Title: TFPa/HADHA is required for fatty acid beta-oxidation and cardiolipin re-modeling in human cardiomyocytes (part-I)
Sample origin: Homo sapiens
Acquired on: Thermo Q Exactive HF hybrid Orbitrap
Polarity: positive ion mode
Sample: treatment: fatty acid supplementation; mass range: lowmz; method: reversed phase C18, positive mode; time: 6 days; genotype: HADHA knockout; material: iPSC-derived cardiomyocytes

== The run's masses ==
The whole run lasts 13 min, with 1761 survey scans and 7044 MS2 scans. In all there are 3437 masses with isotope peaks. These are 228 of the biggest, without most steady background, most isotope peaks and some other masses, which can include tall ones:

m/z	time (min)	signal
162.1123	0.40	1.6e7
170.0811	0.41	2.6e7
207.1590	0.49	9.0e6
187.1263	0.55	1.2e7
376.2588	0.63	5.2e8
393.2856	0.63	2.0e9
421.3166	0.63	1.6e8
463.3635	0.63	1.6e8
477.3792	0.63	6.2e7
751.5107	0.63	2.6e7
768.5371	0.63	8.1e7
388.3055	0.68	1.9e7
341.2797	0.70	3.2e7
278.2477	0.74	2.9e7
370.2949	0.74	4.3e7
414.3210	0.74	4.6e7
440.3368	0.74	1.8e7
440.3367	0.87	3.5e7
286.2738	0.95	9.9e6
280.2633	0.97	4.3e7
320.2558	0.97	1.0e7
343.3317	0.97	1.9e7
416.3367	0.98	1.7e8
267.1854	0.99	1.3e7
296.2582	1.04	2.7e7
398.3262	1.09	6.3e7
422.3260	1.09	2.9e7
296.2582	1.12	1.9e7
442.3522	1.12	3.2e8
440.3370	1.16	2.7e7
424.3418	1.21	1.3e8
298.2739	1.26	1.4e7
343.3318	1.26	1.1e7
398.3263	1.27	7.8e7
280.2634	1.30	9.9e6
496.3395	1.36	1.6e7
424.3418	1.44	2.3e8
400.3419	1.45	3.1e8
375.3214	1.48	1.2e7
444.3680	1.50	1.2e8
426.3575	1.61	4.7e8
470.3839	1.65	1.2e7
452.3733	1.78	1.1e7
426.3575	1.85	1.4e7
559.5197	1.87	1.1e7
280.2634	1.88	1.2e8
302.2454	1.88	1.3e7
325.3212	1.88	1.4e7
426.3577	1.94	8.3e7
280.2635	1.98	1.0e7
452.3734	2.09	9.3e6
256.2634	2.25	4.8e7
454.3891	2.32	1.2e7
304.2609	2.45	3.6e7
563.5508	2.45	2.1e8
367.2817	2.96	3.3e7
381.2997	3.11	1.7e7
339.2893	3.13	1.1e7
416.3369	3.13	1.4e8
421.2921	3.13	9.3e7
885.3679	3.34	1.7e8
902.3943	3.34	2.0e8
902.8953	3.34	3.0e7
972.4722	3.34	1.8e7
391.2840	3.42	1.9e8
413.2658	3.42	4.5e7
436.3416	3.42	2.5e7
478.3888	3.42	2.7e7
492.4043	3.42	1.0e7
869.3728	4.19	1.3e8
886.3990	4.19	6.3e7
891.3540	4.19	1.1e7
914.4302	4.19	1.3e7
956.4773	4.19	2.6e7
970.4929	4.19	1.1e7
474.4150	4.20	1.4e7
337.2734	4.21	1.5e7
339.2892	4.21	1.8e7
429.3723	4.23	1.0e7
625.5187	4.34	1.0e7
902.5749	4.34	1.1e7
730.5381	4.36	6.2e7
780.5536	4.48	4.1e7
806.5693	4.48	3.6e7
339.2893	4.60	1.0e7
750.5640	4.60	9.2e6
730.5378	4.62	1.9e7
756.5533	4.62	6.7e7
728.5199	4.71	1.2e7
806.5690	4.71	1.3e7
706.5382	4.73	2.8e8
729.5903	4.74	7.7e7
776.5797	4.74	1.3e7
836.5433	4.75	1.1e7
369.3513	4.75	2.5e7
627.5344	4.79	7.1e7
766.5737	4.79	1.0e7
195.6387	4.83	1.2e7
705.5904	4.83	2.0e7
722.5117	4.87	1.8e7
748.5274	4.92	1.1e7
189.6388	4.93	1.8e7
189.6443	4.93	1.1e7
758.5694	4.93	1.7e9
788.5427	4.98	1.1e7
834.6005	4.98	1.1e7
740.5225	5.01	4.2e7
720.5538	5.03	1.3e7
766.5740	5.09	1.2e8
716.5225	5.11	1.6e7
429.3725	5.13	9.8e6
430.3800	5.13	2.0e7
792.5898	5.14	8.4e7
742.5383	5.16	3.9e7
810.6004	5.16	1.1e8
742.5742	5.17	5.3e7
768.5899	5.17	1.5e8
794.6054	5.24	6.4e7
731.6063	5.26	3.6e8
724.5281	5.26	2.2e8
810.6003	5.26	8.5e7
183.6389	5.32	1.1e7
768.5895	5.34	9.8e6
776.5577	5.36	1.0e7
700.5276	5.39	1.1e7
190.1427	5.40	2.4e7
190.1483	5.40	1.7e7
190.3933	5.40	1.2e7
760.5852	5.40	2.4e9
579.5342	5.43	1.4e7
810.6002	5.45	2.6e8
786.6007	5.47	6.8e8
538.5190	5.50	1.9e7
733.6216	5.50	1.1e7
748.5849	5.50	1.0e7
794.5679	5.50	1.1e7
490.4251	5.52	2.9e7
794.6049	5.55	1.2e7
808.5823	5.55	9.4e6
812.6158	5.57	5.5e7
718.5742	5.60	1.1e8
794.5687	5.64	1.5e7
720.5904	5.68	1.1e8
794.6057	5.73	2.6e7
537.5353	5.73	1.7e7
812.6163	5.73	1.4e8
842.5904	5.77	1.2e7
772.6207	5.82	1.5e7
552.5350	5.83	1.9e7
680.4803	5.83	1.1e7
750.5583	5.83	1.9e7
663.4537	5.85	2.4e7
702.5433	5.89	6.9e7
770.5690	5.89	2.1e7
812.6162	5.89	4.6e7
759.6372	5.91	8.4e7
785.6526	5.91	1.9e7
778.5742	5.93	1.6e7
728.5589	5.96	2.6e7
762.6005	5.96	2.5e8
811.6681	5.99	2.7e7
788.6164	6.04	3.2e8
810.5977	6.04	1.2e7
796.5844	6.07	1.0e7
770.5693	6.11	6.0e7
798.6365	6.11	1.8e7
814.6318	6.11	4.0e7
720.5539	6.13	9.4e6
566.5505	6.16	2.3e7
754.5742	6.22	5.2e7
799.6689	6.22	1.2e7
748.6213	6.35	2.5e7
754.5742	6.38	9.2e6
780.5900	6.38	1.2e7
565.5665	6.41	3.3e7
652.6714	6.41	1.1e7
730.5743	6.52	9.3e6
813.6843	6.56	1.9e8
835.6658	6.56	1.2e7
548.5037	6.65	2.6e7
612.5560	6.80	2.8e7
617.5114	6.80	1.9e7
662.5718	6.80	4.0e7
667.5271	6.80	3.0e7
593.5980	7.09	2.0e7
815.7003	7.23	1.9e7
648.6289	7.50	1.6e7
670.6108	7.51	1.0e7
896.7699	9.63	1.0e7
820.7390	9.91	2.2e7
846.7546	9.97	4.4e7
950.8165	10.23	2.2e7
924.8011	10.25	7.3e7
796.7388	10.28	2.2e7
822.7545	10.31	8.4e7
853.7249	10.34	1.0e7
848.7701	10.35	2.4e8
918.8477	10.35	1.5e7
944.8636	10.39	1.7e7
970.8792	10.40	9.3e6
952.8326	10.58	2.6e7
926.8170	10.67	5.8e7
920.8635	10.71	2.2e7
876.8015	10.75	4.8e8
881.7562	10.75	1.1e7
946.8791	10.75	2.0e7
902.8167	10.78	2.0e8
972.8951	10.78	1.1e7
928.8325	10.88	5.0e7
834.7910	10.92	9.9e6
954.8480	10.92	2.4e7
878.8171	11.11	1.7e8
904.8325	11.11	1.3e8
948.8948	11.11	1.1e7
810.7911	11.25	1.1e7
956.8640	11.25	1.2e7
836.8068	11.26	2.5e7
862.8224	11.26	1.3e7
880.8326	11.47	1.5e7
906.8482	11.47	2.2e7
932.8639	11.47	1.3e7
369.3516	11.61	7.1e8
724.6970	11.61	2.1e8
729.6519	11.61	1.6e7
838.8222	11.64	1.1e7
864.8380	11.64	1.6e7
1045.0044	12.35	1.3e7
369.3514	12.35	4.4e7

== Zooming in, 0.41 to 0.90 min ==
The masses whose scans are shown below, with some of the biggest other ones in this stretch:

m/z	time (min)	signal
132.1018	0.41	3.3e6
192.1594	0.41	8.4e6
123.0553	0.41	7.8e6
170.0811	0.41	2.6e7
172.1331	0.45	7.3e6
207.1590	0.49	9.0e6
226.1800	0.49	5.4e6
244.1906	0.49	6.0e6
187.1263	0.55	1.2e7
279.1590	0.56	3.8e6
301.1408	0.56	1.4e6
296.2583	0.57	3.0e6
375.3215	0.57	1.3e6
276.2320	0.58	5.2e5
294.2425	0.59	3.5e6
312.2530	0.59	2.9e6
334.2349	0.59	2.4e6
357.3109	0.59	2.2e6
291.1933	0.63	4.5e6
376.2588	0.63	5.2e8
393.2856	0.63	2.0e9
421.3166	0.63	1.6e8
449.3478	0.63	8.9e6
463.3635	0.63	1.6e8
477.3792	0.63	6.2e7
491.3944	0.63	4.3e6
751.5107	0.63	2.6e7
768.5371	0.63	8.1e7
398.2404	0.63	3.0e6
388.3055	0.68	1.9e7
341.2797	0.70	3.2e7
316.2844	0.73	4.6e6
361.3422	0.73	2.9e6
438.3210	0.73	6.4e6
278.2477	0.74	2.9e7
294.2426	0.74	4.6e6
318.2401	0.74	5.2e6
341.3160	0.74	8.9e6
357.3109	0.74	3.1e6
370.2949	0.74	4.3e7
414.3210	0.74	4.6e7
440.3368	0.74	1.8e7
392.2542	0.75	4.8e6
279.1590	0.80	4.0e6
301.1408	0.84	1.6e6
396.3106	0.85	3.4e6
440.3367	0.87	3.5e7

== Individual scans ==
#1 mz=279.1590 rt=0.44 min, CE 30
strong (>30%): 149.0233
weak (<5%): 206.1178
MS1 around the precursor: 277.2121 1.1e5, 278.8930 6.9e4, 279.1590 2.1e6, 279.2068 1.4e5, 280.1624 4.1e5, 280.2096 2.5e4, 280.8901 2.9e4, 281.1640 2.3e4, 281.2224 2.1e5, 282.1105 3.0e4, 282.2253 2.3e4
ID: Tentatively Dibutyl phthalate, CCCCOC(=O)c1ccccc1C(=O)OCCCC or a related isomer (C16H22O4, [M+H]+). Likely class: Benzene and substituted derivatives.
Annotated peaks: m/z 149.0233 C8H5O3+

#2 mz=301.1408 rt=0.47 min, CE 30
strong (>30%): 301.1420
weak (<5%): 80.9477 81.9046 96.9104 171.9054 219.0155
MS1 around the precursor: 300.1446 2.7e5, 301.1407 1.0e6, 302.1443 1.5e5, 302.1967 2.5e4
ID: The ion is C16H22NaO4+. This ion alone may not settle the call.

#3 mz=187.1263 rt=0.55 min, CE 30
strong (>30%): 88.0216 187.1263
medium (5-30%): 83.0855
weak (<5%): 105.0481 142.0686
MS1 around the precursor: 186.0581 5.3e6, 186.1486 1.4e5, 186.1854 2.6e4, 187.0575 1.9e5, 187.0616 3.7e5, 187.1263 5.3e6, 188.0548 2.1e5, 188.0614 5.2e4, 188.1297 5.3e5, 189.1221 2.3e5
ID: [M+H]+ of C9H18N2S, probably 3-cyclohexyl-1,1-dimethylthiourea, CN(C)C(=S)NC1CCCCC1.
Ranked candidates for C9H18N2S [M+H]+: 0.76 3-cyclohexyl-1,1-dimethylthiourea, CN(C)C(=S)NC1CCCCC1; 0.24 not listed
Annotated peaks: m/z 83.0855 C6H11+; m/z 88.0216 C3H6NS+; m/z 105.0481 C3H9N2S+; m/z 142.0686 C7H12NS+; m/z 187.1263 C9H19N2S+ precursor

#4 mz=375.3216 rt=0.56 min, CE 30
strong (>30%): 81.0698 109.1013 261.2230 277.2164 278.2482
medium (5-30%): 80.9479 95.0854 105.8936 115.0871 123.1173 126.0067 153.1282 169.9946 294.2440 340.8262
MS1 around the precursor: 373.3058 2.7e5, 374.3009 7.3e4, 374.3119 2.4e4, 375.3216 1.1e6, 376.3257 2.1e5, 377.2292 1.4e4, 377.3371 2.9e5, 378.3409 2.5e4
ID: Small ions: 109.1013 C8H13+, 95.0854 C7H11+, 81.0698 C6H9+.

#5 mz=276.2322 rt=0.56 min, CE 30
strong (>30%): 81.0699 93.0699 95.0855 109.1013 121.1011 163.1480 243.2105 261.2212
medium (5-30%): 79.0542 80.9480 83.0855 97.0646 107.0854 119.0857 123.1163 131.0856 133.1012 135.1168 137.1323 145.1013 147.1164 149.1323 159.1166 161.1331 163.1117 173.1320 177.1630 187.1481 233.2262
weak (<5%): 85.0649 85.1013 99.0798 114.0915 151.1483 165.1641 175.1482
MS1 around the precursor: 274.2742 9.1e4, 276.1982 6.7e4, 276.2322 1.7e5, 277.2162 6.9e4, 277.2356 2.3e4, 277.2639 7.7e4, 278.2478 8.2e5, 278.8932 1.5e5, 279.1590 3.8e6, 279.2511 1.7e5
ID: Ion formula probably C18H30NO+.
Annotated peaks: m/z 79.0542 C6H7+; m/z 81.0699 C6H9+; m/z 83.0855 C6H11+; m/z 85.0649 C5H9O+; m/z 85.1013 C6H13+; m/z 93.0699 C7H9+; m/z 95.0855 C7H11+; m/z 97.0646 C6H9O+; m/z 99.0798 C6H11O+; m/z 107.0854 C8H11+; m/z 109.1013 C8H13+; m/z 114.0915 C6H12NO+; m/z 119.0857 C9H11+; m/z 121.1011 C9H13+; m/z 123.1163 C9H15+; m/z 131.0856 C10H11+; m/z 133.1012 C10H13+; m/z 135.1168 C10H15+; m/z 137.1323 C10H17+; m/z 145.1013 C11H13+; m/z 147.1164 C11H15+; m/z 149.1323 C11H17+; m/z 151.1483 C11H19+; m/z 159.1166 C12H15+; m/z 161.1331 C12H17+; m/z 163.1117 C11H15O+; m/z 163.1480 C12H19+; m/z 165.1641 C12H21+; m/z 173.1320 C13H17+; m/z 175.1482 C13H19+; m/z 177.1630 C13H21+; m/z 187.1481 C14H19+; m/z 233.2262 C17H29+

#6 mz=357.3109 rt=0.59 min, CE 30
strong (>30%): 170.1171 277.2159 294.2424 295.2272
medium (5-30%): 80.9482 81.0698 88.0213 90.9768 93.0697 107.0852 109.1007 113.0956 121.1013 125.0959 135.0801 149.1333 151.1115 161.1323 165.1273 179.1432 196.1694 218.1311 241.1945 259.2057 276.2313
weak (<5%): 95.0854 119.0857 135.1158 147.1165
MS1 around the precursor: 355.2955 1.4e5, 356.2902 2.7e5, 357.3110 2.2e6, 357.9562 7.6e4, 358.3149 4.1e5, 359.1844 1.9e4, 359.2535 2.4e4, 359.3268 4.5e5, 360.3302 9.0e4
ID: Ion formula probably C20H41N2O3+. This ion alone may not settle the call. Much of the strong signal is not assigned to this ion.

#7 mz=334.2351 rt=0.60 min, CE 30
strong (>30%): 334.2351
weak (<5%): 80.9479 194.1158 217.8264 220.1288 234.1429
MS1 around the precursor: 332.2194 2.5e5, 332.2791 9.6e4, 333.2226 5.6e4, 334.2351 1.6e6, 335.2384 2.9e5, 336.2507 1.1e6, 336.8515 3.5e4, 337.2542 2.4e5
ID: The ion is C18H33NNaO3+. This ion alone may not settle the call.

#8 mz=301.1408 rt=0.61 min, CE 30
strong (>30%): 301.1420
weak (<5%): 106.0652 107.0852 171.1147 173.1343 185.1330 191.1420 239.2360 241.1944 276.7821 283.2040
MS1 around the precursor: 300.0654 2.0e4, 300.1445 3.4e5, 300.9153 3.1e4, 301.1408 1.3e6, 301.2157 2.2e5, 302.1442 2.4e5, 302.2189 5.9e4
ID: Ion formula probably C16H22NaO4+. A better scan would help confirm this.

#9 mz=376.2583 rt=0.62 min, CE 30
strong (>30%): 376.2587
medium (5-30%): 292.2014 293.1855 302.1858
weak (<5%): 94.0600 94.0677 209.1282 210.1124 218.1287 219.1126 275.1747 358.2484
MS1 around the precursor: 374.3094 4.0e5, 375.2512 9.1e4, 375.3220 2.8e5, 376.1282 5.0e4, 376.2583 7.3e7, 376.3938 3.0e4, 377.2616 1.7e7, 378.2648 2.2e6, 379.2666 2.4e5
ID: [M+H]+ of C21H33N3O3, probably CC(C)(C)C(=O)Nc1cc(NC(=O)C(C)(C)C)cc(NC(=O)C(C)(C)C)c1.
Ranked candidates for C21H33N3O3 [M+H]+: 0.75 CC(C)(C)C(=O)Nc1cc(NC(=O)C(C)(C)C)cc(NC(=O)C(C)(C)C)c1; 0.25 not listed
Annotated peaks: m/z 209.1282 C11H17N2O2+; m/z 210.1124 C11H16NO3+; m/z 218.1287 C12H16N3O+; m/z 219.1126 C12H15N2O2+; m/z 275.1747 C16H23N2O2+; m/z 292.2014 C16H26N3O2+; m/z 293.1855 C16H25N2O3+; m/z 302.1858 C17H24N3O2+; m/z 358.2484 C21H32N3O2+; m/z 376.2587 C21H34N3O3+ precursor

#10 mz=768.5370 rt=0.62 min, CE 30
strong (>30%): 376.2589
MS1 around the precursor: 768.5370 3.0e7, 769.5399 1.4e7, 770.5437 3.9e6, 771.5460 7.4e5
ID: Elutes with scan 9, and the two masses fit one molecule, C21H33N3O3, as [M+H]+ there and [2M+NH4]+ here. Tentatively CC(C)(C)C(=O)Nc1cc(NC(=O)C(C)(C)C)cc(NC(=O)C(C)(C)C)c1 (C21H33N3O3, [2M+NH4]+). This ion alone may not settle the call.
Annotated peaks: m/z 376.2589 C21H34N3O3+

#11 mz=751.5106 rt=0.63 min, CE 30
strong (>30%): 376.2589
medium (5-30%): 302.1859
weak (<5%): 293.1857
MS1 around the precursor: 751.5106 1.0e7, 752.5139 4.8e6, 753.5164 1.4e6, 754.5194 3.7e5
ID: Elutes with scan 9, and together they fit one molecule, C21H33N3O3, as [M+H]+ there and [2M+H]+ here. So this ion is probably C42H67N6O6+.
Annotated peaks: m/z 293.1857 C16H25N2O3+; m/z 302.1859 C17H24N3O2+; m/z 376.2589 C21H34N3O3+

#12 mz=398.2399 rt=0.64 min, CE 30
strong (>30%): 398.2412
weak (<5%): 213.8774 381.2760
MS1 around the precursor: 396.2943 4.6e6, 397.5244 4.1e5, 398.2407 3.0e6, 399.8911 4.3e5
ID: Elutes with scan 9, and together they fit one molecule, C21H33N3O3, as [M+H]+ there and [M+Na]+ here. That would make the ion C21H33N3NaO3+.

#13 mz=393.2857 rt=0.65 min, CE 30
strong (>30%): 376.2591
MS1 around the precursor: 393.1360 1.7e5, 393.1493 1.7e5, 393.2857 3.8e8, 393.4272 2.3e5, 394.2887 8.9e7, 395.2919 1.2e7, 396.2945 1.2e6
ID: Elutes with scan 9, and together they fit one molecule, C21H33N3O3, as [M+H]+ there and [M+NH4]+ here. That would make the ion C21H37N4O3+.
Ranked candidates for C21H33N3O3 [M+NH4]+: 0.50 CC(C)(C)C(=O)Nc1cc(NC(=O)C(C)(C)C)cc(NC(=O)C(C)(C)C)c1; 0.50 not listed
Annotated peaks: m/z 376.2591 C21H34N3O3+

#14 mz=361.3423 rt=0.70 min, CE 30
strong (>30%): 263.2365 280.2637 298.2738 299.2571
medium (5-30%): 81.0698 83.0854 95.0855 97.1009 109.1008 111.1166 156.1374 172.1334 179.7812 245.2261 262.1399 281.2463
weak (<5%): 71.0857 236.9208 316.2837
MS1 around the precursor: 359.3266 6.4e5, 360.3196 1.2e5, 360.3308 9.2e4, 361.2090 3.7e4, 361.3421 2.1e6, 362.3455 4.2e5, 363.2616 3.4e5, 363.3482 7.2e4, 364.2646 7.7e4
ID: Ion formula probably C20H45N2O3+. This ion alone may not settle the call.
Annotated peaks: m/z 71.0857 C5H11+; m/z 81.0698 C6H9+; m/z 83.0854 C6H11+; m/z 95.0855 C7H11+; m/z 97.1009 C7H13+; m/z 109.1008 C8H13+; m/z 111.1166 C8H15+; m/z 156.1374 C9H18NO+; m/z 172.1334 C9H18NO2+; m/z 280.2637 C18H34NO+; m/z 298.2738 C18H36NO2+; m/z 316.2837 C18H38NO3+

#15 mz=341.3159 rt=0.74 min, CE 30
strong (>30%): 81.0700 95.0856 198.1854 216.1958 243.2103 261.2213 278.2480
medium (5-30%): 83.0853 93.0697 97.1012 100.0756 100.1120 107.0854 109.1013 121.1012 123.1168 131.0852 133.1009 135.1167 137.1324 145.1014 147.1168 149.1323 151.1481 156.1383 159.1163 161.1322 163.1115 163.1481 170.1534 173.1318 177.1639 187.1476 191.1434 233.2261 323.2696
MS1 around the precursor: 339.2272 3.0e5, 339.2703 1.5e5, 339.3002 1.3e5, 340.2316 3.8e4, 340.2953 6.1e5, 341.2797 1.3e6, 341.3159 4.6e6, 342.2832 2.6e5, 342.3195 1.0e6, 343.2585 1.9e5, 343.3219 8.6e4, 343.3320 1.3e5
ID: Ion formula probably C20H41N2O2+. The call may need more than this one scan.
Ranked candidates for C20H40N2O2 [M+H]+: 0.12 CCCCCCCCCCCCCCCC(=O)NCCCC(N)=O (in silico); 0.88 not listed
Annotated peaks: m/z 81.0700 C6H9+; m/z 83.0853 C6H11+; m/z 93.0697 C7H9+; m/z 95.0856 C7H11+; m/z 97.1012 C7H13+; m/z 100.0756 C5H10NO+; m/z 100.1120 C6H14N+; m/z 107.0854 C8H11+; m/z 109.1013 C8H13+; m/z 121.1012 C9H13+; m/z 123.1168 C9H15+; m/z 131.0852 C10H11+; m/z 133.1009 C10H13+; m/z 135.1167 C10H15+; m/z 137.1324 C10H17+; m/z 145.1014 C11H13+; m/z 147.1168 C11H15+; m/z 149.1323 C11H17+; m/z 151.1481 C11H19+; m/z 156.1383 C9H18NO+; m/z 159.1163 C12H15+; m/z 161.1322 C12H17+; m/z 163.1115 C11H15O+; m/z 163.1481 C12H19+; m/z 170.1534 C10H20NO+; m/z 173.1318 C13H17+; m/z 177.1639 C13H21+; m/z 187.1476 C14H19+; m/z 198.1854 C12H24NO+; m/z 216.1958 C12H26NO2+; m/z 233.2261 C17H29+; m/z 278.2480 C18H32NO+

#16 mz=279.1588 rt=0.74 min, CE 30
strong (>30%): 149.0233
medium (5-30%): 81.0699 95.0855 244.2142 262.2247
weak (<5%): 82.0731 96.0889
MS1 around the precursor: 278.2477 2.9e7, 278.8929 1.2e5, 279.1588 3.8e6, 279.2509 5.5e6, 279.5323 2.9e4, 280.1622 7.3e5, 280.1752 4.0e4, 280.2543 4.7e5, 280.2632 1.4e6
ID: Tentatively Dibutyl phthalate, CCCCOC(=O)c1ccccc1C(=O)OCCCC or a related isomer (C16H22O4, [M+H]+). The spectrum may be mixed.
Ranked candidates for C16H22O4 [M+H]+: 0.18 Dibutyl phthalate, CCCCOC(=O)c1ccccc1C(=O)OCCCC; 0.08 Butyl isobutyl phthalate, CCCCOC(=O)c1ccccc1C(=O)OCC(C)C; 0.74 not listed
Annotated peaks: m/z 81.0699 C6H9+; m/z 95.0855 C7H11+; m/z 149.0233 C8H5O3+

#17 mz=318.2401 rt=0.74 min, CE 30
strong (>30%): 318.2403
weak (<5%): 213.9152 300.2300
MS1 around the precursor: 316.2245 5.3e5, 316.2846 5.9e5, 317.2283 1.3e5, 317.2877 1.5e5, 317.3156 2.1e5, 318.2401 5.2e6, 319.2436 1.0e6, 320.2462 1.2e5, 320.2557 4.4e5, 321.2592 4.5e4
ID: The ion is C18H33NNaO2+. This ion alone may not settle the call.

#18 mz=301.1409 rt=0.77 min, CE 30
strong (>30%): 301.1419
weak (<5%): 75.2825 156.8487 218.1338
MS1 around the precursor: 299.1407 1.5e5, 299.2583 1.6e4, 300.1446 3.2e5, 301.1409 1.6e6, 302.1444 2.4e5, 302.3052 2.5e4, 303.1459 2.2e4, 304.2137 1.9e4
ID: Ion formula probably C16H22NaO4+. A better scan would help confirm this.

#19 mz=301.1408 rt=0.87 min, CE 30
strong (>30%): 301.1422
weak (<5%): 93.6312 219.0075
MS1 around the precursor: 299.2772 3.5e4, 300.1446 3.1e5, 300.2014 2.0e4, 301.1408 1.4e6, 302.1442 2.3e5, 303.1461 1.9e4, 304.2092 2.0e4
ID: Ion formula probably C16H22NaO4+. A better scan would help confirm this.

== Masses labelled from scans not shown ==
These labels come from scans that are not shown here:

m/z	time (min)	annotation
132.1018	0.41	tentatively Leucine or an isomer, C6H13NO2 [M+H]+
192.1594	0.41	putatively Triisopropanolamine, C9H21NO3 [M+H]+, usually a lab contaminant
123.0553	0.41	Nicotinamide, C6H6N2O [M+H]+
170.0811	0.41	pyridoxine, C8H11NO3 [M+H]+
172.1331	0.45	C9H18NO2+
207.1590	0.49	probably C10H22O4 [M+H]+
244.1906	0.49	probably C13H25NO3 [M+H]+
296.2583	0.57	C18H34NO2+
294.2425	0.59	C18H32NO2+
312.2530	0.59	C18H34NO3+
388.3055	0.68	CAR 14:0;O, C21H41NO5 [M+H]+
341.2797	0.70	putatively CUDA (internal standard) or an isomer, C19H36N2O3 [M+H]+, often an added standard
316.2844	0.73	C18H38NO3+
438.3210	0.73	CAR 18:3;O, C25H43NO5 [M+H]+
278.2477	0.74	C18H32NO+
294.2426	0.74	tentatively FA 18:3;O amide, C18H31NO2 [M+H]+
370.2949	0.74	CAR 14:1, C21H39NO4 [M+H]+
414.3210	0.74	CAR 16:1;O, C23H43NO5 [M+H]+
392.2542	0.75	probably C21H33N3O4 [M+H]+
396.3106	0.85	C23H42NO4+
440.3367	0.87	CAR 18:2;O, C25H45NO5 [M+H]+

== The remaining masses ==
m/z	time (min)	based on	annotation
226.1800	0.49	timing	probably [M+H-H2O]+ of the molecule that gives 244.1906 (C13H25NO3)
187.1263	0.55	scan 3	likely 3-cyclohexyl-1,1-dimethylthiourea, C9H18N2S [M+H]+
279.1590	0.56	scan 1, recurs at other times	tentatively Dibutyl phthalate or an isomer, C16H22O4 [M+H]+, usually a lab contaminant (perhaps background, or a peak's tail)
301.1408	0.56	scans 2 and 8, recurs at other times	probably C16H22NaO4+ (perhaps background, or a peak's tail)
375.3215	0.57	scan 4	unknown
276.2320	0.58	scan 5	tentatively C18H30NO+
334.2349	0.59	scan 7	probably C18H33NNaO3+
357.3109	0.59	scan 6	tentatively C20H41N2O3+ (the spectrum may be mixed)
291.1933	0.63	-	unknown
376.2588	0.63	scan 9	likely CC(C)(C)C(=O)Nc1cc(NC(=O)C(C)(C)C)cc(NC(=O)C(C)(C)C)c1, C21H33N3O3 [M+H]+, usually a lab contaminant
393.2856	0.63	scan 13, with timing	probably [M+NH4]+ of the molecule that gives 376.2588 (C21H33N3O3), usually a lab contaminant
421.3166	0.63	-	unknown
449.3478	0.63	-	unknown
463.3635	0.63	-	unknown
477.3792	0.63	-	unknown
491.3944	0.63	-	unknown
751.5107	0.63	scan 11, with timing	probably [2M+H]+ of the molecule that gives 376.2588 (C21H33N3O3), usually a lab contaminant
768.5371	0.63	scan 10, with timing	probably [2M+NH4]+ of the molecule that gives 376.2588 (C21H33N3O3), usually a lab contaminant
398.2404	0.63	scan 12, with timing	probably [M+Na]+ of the molecule that gives 376.2588 (C21H33N3O3), usually a lab contaminant
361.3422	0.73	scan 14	tentatively C20H45N2O3+
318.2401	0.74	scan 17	probably C18H33NNaO2+
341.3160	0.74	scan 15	tentatively C20H41N2O2+
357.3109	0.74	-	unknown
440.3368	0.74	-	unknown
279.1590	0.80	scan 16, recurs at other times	tentatively Dibutyl phthalate or an isomer, C16H22O4 [M+H]+ (the spectrum may be mixed), usually a lab contaminant (perhaps background, or a peak's tail)
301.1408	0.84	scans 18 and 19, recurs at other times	tentatively C16H22NaO4+ (perhaps background, or a peak's tail)

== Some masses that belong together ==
- At 0.49 min, 2 masses probably come from one molecule, C13H25NO3: 244.1906 [M+H]+ and 226.1800 [M+H-H2O]+.
- At 0.63 min, 5 masses probably come from one molecule, likely CC(C)(C)C(=O)Nc1cc(NC(=O)C(C)(C)C)cc(NC(=O)C(C)(C)C)c1 (C21H33N3O3), usually a lab contaminant: 376.2588 [M+H]+, 398.2404 [M+Na]+, 393.2856 [M+NH4]+, 751.5107 [2M+H]+ and 768.5371 [2M+NH4]+.